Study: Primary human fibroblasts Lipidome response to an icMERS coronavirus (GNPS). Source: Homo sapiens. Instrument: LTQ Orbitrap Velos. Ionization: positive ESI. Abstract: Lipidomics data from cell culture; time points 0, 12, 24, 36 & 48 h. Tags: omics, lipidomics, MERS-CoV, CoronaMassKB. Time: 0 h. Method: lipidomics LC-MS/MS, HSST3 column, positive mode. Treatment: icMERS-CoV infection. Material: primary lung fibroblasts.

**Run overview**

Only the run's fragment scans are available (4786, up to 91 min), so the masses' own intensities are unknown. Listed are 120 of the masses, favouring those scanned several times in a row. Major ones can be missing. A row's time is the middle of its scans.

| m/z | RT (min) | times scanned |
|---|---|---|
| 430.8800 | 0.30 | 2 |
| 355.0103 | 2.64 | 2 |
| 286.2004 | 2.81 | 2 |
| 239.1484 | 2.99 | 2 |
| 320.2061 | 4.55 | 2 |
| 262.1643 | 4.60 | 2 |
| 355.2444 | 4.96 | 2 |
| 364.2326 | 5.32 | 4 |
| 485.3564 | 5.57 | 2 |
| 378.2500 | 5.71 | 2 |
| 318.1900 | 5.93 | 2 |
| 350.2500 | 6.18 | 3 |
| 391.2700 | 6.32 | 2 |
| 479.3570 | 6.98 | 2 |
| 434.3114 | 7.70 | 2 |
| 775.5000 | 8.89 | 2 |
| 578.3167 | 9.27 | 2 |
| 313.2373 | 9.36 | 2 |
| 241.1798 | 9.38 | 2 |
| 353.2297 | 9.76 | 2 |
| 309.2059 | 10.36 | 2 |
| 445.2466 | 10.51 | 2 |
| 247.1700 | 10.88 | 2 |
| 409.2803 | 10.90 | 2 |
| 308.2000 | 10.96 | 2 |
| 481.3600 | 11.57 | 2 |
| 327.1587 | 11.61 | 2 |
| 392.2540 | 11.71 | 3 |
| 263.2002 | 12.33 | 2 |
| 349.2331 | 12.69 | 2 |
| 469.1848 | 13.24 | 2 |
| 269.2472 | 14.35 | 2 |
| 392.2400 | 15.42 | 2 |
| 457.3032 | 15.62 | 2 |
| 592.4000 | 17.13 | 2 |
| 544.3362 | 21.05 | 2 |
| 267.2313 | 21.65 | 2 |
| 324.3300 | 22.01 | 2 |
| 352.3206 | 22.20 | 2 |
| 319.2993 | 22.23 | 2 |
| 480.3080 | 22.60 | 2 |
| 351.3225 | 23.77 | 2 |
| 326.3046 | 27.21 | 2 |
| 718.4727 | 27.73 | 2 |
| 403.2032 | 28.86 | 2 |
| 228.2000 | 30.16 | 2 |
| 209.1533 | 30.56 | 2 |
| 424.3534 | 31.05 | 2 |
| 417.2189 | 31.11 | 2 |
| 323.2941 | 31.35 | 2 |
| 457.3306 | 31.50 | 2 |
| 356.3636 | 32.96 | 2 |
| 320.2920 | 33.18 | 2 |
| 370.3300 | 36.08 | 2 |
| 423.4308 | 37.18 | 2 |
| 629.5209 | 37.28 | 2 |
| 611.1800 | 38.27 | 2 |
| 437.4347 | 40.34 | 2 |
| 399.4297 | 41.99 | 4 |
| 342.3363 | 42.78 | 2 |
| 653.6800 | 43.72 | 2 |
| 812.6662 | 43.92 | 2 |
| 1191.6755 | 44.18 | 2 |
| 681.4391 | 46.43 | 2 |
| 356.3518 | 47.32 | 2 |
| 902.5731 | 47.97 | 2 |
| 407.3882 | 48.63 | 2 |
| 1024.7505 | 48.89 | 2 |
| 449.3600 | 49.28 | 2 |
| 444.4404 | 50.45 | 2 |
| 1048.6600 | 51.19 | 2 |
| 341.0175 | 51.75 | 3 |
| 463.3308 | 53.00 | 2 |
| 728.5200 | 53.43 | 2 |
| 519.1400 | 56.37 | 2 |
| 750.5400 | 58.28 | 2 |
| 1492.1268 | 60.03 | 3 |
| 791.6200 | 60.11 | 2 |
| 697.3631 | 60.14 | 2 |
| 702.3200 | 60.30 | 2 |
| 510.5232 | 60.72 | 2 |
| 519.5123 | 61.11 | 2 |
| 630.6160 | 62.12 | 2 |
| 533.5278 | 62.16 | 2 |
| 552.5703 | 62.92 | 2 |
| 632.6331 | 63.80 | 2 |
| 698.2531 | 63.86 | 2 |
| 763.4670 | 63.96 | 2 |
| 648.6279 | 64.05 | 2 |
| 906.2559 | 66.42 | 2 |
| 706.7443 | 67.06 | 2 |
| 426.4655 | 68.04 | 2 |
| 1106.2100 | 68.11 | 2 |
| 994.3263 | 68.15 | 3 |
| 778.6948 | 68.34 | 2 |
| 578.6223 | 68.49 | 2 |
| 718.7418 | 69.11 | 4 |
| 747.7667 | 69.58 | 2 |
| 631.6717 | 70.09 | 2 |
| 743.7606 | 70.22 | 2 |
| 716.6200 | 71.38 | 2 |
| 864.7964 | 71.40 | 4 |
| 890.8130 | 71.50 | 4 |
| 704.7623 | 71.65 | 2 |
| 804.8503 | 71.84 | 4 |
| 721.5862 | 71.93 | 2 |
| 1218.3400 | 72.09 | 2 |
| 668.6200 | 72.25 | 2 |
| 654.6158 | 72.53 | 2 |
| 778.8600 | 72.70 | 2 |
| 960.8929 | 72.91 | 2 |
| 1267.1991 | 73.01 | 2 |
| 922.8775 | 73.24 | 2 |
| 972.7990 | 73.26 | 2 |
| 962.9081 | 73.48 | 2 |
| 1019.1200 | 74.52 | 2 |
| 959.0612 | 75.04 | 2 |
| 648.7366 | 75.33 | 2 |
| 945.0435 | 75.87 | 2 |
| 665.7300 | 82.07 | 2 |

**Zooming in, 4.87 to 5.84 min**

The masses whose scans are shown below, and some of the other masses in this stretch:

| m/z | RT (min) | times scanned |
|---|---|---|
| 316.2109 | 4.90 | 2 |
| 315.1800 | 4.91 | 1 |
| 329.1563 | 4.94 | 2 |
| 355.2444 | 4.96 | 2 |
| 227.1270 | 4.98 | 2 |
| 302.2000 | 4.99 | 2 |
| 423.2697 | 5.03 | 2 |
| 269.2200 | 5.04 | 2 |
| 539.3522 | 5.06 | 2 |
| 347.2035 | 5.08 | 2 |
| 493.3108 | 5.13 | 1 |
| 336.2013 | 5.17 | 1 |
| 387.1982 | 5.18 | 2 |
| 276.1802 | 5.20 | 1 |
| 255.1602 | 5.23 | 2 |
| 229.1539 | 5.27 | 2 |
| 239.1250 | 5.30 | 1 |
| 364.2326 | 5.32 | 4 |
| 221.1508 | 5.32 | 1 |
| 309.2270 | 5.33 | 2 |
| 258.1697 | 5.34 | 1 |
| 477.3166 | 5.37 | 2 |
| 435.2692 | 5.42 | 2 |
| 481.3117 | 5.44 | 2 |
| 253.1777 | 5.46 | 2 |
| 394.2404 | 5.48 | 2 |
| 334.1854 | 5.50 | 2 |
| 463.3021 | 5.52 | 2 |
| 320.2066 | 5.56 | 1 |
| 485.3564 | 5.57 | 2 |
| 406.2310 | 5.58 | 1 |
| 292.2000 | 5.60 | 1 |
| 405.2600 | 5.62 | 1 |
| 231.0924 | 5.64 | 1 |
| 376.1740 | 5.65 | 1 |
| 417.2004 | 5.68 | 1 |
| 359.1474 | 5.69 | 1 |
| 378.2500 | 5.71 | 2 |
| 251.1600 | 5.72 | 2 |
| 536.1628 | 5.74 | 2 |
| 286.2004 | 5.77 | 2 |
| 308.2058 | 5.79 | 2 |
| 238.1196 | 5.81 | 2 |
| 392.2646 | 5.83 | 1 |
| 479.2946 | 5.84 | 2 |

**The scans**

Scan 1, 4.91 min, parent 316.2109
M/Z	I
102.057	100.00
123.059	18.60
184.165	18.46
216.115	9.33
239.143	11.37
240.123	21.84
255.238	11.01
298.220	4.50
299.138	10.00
The ion is C16H30NO5+. This scan alone may not settle the call. Some main peaks are unassigned, so the spectrum may be mixed.

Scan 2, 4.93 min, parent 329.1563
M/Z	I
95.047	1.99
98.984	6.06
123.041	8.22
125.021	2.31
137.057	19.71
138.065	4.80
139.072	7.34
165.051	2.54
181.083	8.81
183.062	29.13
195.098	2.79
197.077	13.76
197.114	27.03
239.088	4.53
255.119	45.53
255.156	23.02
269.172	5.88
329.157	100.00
Mass differences fit C2H2O3 to 255.156, C5H8O4 to 197.114. Ranked ion formulas (unconfirmed): C14H26NaO7+, score 0.13. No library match.

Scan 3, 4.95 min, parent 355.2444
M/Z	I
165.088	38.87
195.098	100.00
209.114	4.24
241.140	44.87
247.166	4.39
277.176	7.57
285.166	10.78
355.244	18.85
No formula scored well. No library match.

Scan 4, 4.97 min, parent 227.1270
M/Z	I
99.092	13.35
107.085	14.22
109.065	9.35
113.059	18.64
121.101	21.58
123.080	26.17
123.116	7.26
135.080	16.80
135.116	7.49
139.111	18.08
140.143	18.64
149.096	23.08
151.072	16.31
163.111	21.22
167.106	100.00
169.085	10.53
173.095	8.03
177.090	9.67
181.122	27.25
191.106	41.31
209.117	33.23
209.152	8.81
Mass differences fit H2O to 209.117, 2 H2O to 191.106, CH2O2 to 181.122, C2H4O2 to 167.106. Fragment formulas: 209.117 C12H17O3+, 191.106 C12H15O2+, 167.106 C10H15O2+. Likely formula C12H18O4 ([M+H]+, ion C12H19O4+).

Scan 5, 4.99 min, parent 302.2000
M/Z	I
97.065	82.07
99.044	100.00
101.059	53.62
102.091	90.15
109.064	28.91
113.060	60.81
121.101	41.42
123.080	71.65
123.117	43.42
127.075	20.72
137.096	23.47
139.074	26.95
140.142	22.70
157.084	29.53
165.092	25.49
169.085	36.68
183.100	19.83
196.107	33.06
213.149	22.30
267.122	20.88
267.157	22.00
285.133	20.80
Small ions: 140.142 C9H18N+, 123.117 C9H15+, 121.101 C9H13+. No formula scored well. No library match.

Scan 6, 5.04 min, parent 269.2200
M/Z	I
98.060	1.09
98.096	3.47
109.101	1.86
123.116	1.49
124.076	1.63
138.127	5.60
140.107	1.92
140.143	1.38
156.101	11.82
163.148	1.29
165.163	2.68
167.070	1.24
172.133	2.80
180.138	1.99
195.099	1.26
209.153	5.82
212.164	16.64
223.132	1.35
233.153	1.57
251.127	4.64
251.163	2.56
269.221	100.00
Small ions: 165.163 C12H21+, 138.127 C9H16N+, 123.116 C9H15+, 109.101 C8H13+, 98.096 C6H12N+. No formula scored well. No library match.

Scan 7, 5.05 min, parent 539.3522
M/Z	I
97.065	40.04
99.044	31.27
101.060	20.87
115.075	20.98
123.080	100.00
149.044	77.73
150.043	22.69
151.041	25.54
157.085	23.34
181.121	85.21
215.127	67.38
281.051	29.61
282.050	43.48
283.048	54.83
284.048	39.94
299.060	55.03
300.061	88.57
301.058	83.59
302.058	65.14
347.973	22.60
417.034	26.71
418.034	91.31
No formula scored well. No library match.

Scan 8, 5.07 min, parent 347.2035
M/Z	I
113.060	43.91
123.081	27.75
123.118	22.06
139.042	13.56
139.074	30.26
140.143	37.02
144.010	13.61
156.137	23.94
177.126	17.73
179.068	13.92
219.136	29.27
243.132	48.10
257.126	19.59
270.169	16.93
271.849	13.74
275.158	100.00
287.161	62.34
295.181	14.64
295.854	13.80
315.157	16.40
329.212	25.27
Small ions: 140.143 C9H18N+, 123.118 C9H15+. No formula scored well. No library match.

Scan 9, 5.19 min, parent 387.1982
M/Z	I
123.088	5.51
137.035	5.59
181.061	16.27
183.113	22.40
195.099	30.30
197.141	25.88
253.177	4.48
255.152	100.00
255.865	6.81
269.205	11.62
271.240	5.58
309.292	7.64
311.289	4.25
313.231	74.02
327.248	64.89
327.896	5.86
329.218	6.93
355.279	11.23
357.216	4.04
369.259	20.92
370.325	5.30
Ion formula probably C17H32NaO8+. This scan alone may not settle the call. Some main peaks are unassigned, so the spectrum may be mixed.

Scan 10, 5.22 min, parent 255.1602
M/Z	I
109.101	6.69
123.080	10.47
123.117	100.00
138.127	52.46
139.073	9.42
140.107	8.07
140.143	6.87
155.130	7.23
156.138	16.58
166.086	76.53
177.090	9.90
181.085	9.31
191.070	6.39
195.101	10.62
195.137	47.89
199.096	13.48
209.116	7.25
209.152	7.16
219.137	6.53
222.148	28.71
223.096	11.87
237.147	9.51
Small ions: 140.143 C9H18N+, 138.127 C9H16N+, 123.117 C9H15+, 109.101 C8H13+. No formula scored well. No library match.

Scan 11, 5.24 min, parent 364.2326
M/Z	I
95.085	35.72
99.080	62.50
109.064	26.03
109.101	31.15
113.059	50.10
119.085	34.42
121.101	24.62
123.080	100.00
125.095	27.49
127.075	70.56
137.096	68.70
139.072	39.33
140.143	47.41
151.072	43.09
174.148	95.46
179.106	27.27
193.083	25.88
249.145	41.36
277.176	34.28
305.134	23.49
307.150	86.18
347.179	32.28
Small ions: 140.143 C9H18N+, 121.101 C9H13+, 119.085 C9H11+, 109.101 C8H13+, 95.085 C7H11+. No formula scored well. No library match.

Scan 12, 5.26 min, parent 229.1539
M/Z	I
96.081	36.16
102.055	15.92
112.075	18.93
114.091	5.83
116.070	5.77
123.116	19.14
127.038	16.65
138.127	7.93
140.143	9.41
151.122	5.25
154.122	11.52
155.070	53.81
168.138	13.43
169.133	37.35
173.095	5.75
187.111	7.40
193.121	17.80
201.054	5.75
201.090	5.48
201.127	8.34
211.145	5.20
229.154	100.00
Mass differences fit C2H4O2 to 169.133, C2H5NO2 to 154.122. Assigned product ions: 169.133 C9H17N2O+, 155.070 C8H11O3+, 123.116 C9H15+, 96.081 C6H10N+. Likely formula C11H20N2O3 ([M+H]+, ion C11H21N2O3+).

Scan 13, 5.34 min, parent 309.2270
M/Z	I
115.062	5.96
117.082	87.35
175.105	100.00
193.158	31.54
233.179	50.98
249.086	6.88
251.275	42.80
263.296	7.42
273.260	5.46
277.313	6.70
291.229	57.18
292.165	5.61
Ion formula probably C15H33O6+. This scan alone may not settle the call. Some main peaks are unassigned, so the spectrum may be mixed.

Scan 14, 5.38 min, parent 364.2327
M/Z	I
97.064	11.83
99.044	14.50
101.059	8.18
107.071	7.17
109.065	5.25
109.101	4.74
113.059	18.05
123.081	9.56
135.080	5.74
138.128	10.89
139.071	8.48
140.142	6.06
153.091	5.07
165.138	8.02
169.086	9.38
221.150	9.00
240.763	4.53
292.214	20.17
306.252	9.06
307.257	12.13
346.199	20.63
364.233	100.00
Small ions: 165.138 C10H17N2+, 140.142 C9H18N+, 138.128 C9H16N+, 109.101 C8H13+. No formula scored well. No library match.

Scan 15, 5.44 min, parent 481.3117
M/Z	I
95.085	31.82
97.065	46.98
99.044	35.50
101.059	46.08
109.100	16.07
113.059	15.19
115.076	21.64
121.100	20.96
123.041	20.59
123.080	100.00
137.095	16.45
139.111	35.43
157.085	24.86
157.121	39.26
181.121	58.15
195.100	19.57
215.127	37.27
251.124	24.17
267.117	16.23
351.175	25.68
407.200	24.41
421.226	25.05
Small ions: 95.085 C7H11+. No formula scored well. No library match.

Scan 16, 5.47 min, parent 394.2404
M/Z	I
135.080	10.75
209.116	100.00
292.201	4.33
Ranked ion formulas (unconfirmed): C22H36NO3S+, score 0.58. Top candidate: [M+H]+ of C22H35NO3S. Under C22H36NO3S+: peaks explained: 209.116 C12H17O3+, 135.080 C9H11O+. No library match.

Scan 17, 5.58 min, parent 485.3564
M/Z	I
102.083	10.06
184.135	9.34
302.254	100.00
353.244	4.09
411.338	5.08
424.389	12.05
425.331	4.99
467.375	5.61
Tentatively CC1(C)CC(OC(=O)CCC(=O)OC2CC(C)(C)N(CCO)C(C)(C)C2)CC(C)(C)N1CCO (C26H48N2O6, [M+H]+). This scan alone may not settle the call.
Possible structures for C26H48N2O6 [M+H]+ (probability):
67% CC1(C)CC(OC(=O)CCC(=O)OC2CC(C)(C)N(CCO)C(C)(C)C2)CC(C)(C)N1CCO
4% CCON1C(C)(C)CC(OC(=O)CCC(=O)OC2CC(C)(C)N(OCC)C(C)(C)C2)CC1(C)C
29% something else

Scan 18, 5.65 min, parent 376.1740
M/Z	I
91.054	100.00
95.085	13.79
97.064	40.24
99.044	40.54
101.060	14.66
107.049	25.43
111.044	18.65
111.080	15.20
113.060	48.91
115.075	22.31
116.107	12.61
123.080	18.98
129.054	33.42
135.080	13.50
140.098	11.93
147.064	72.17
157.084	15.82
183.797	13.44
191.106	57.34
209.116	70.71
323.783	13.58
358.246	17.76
Peaks explained: 209.116 C12H17O3+, 147.064 C6H11O4+, 91.054 C7H7+. Likely formula C20H22O6 ([M+NH4]+, ion C20H26NO6+).

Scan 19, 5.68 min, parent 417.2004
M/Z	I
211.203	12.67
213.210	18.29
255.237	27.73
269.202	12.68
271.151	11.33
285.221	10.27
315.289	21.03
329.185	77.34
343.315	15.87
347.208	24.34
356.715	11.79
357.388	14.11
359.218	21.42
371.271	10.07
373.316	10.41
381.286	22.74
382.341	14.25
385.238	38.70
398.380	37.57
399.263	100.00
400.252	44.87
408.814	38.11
Ion formula probably C22H29N2O6+. Another ion of the same compound would help confirm this. Some main peaks are unassigned, so the spectrum may be mixed.

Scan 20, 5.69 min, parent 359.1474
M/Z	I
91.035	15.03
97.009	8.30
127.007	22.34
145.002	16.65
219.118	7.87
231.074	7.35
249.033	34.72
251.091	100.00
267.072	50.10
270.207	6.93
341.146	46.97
Ion formula probably C20H23O6+. Another ion of the same compound would help confirm this. Some main peaks are unassigned, so the spectrum may be mixed.

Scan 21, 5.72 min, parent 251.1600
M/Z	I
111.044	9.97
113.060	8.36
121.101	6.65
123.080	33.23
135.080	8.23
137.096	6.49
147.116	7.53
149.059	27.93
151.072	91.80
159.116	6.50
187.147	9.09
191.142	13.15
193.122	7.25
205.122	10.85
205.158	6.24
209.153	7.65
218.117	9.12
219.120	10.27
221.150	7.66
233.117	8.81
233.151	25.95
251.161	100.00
No formula scored well. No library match.

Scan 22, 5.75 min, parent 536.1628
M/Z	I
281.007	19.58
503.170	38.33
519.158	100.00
Reads as siloxane background ion. This scan alone may not settle the call.

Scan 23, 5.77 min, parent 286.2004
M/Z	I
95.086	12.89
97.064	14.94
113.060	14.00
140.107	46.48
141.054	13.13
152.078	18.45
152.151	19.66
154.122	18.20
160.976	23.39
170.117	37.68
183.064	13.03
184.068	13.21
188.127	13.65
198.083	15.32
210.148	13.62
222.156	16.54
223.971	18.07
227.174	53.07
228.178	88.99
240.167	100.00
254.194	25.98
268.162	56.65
Ion formula probably C15H28NO4+. Another ion of the same compound would help confirm this. Some main peaks are unassigned, so the spectrum may be mixed.

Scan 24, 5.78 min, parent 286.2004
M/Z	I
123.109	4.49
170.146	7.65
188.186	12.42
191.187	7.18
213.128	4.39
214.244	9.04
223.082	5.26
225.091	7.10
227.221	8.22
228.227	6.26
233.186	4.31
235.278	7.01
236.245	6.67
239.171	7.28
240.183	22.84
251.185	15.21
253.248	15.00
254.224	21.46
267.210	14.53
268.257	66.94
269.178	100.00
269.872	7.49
Ion formula probably C15H28NO4+. Some main peaks are unassigned, so the spectrum may be mixed.

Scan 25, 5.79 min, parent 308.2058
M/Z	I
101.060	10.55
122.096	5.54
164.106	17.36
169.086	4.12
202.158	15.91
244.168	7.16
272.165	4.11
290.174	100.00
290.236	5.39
Small ions: 122.096 C8H12N+. Ranked ion formulas (unconfirmed): C14H30NO6+, score 0.47. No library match.

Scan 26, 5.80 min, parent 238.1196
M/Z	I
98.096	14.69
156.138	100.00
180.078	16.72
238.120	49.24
Small ions: 98.096 C6H12N+. Ranked ion formulas (unconfirmed): C9H21NO4P+, score 0.18. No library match.

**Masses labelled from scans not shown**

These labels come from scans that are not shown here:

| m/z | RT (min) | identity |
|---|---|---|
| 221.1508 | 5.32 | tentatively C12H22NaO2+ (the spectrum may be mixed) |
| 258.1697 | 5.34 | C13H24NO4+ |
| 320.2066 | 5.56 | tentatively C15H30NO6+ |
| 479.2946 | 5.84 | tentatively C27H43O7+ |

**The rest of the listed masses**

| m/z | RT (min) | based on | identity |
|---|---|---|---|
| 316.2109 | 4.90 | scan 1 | probably C16H30NO5+ (the spectrum may be mixed) |
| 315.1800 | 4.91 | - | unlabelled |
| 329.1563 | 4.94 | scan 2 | unlabelled |
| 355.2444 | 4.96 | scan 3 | unlabelled |
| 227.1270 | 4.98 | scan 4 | probably C12H18O4 [M+H]+ |
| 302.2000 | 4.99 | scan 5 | unlabelled |
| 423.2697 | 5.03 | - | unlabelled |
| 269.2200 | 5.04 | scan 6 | unlabelled |
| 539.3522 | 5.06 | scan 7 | unlabelled |
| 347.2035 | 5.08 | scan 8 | unlabelled |
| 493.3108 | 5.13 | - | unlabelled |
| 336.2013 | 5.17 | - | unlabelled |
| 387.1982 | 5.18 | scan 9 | tentatively C17H32NaO8+ (the spectrum may be mixed) |
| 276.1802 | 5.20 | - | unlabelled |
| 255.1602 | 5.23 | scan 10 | unlabelled |
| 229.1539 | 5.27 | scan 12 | probably C11H20N2O3 [M+H]+ |
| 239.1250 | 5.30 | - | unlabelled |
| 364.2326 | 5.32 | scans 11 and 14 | unlabelled |
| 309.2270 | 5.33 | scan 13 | tentatively C15H33O6+ (the spectrum may be mixed) |
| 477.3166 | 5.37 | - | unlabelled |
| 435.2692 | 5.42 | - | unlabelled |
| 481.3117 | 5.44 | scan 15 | unlabelled |
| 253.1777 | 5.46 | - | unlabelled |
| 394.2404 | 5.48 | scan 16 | unlabelled |
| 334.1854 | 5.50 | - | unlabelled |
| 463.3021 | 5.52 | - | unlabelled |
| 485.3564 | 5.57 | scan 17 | tentatively CC1(C)CC(OC(=O)CCC(=O)OC2CC(C)(C)N(CCO)C(C)(C)C2)CC(C)(C)N1CCO, C26H48N2O6 [M+H]+, usually a lab contaminant |
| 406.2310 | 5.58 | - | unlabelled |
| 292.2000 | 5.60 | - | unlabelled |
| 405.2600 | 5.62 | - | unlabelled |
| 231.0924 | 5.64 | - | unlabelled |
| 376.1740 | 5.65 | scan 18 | probably C20H22O6 [M+NH4]+ |
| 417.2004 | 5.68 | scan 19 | tentatively C22H29N2O6+ (the spectrum may be mixed) |
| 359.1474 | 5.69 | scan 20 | tentatively C20H23O6+ (the spectrum may be mixed) |
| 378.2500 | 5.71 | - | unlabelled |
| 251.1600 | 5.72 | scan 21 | unlabelled |
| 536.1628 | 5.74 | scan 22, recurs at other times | probably a siloxane background ion (perhaps background, or a peak's tail) |
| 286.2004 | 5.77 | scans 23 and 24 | tentatively C15H28NO4+ (the spectrum may be mixed) |
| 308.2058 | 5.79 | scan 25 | unlabelled |
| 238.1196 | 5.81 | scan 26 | unlabelled |
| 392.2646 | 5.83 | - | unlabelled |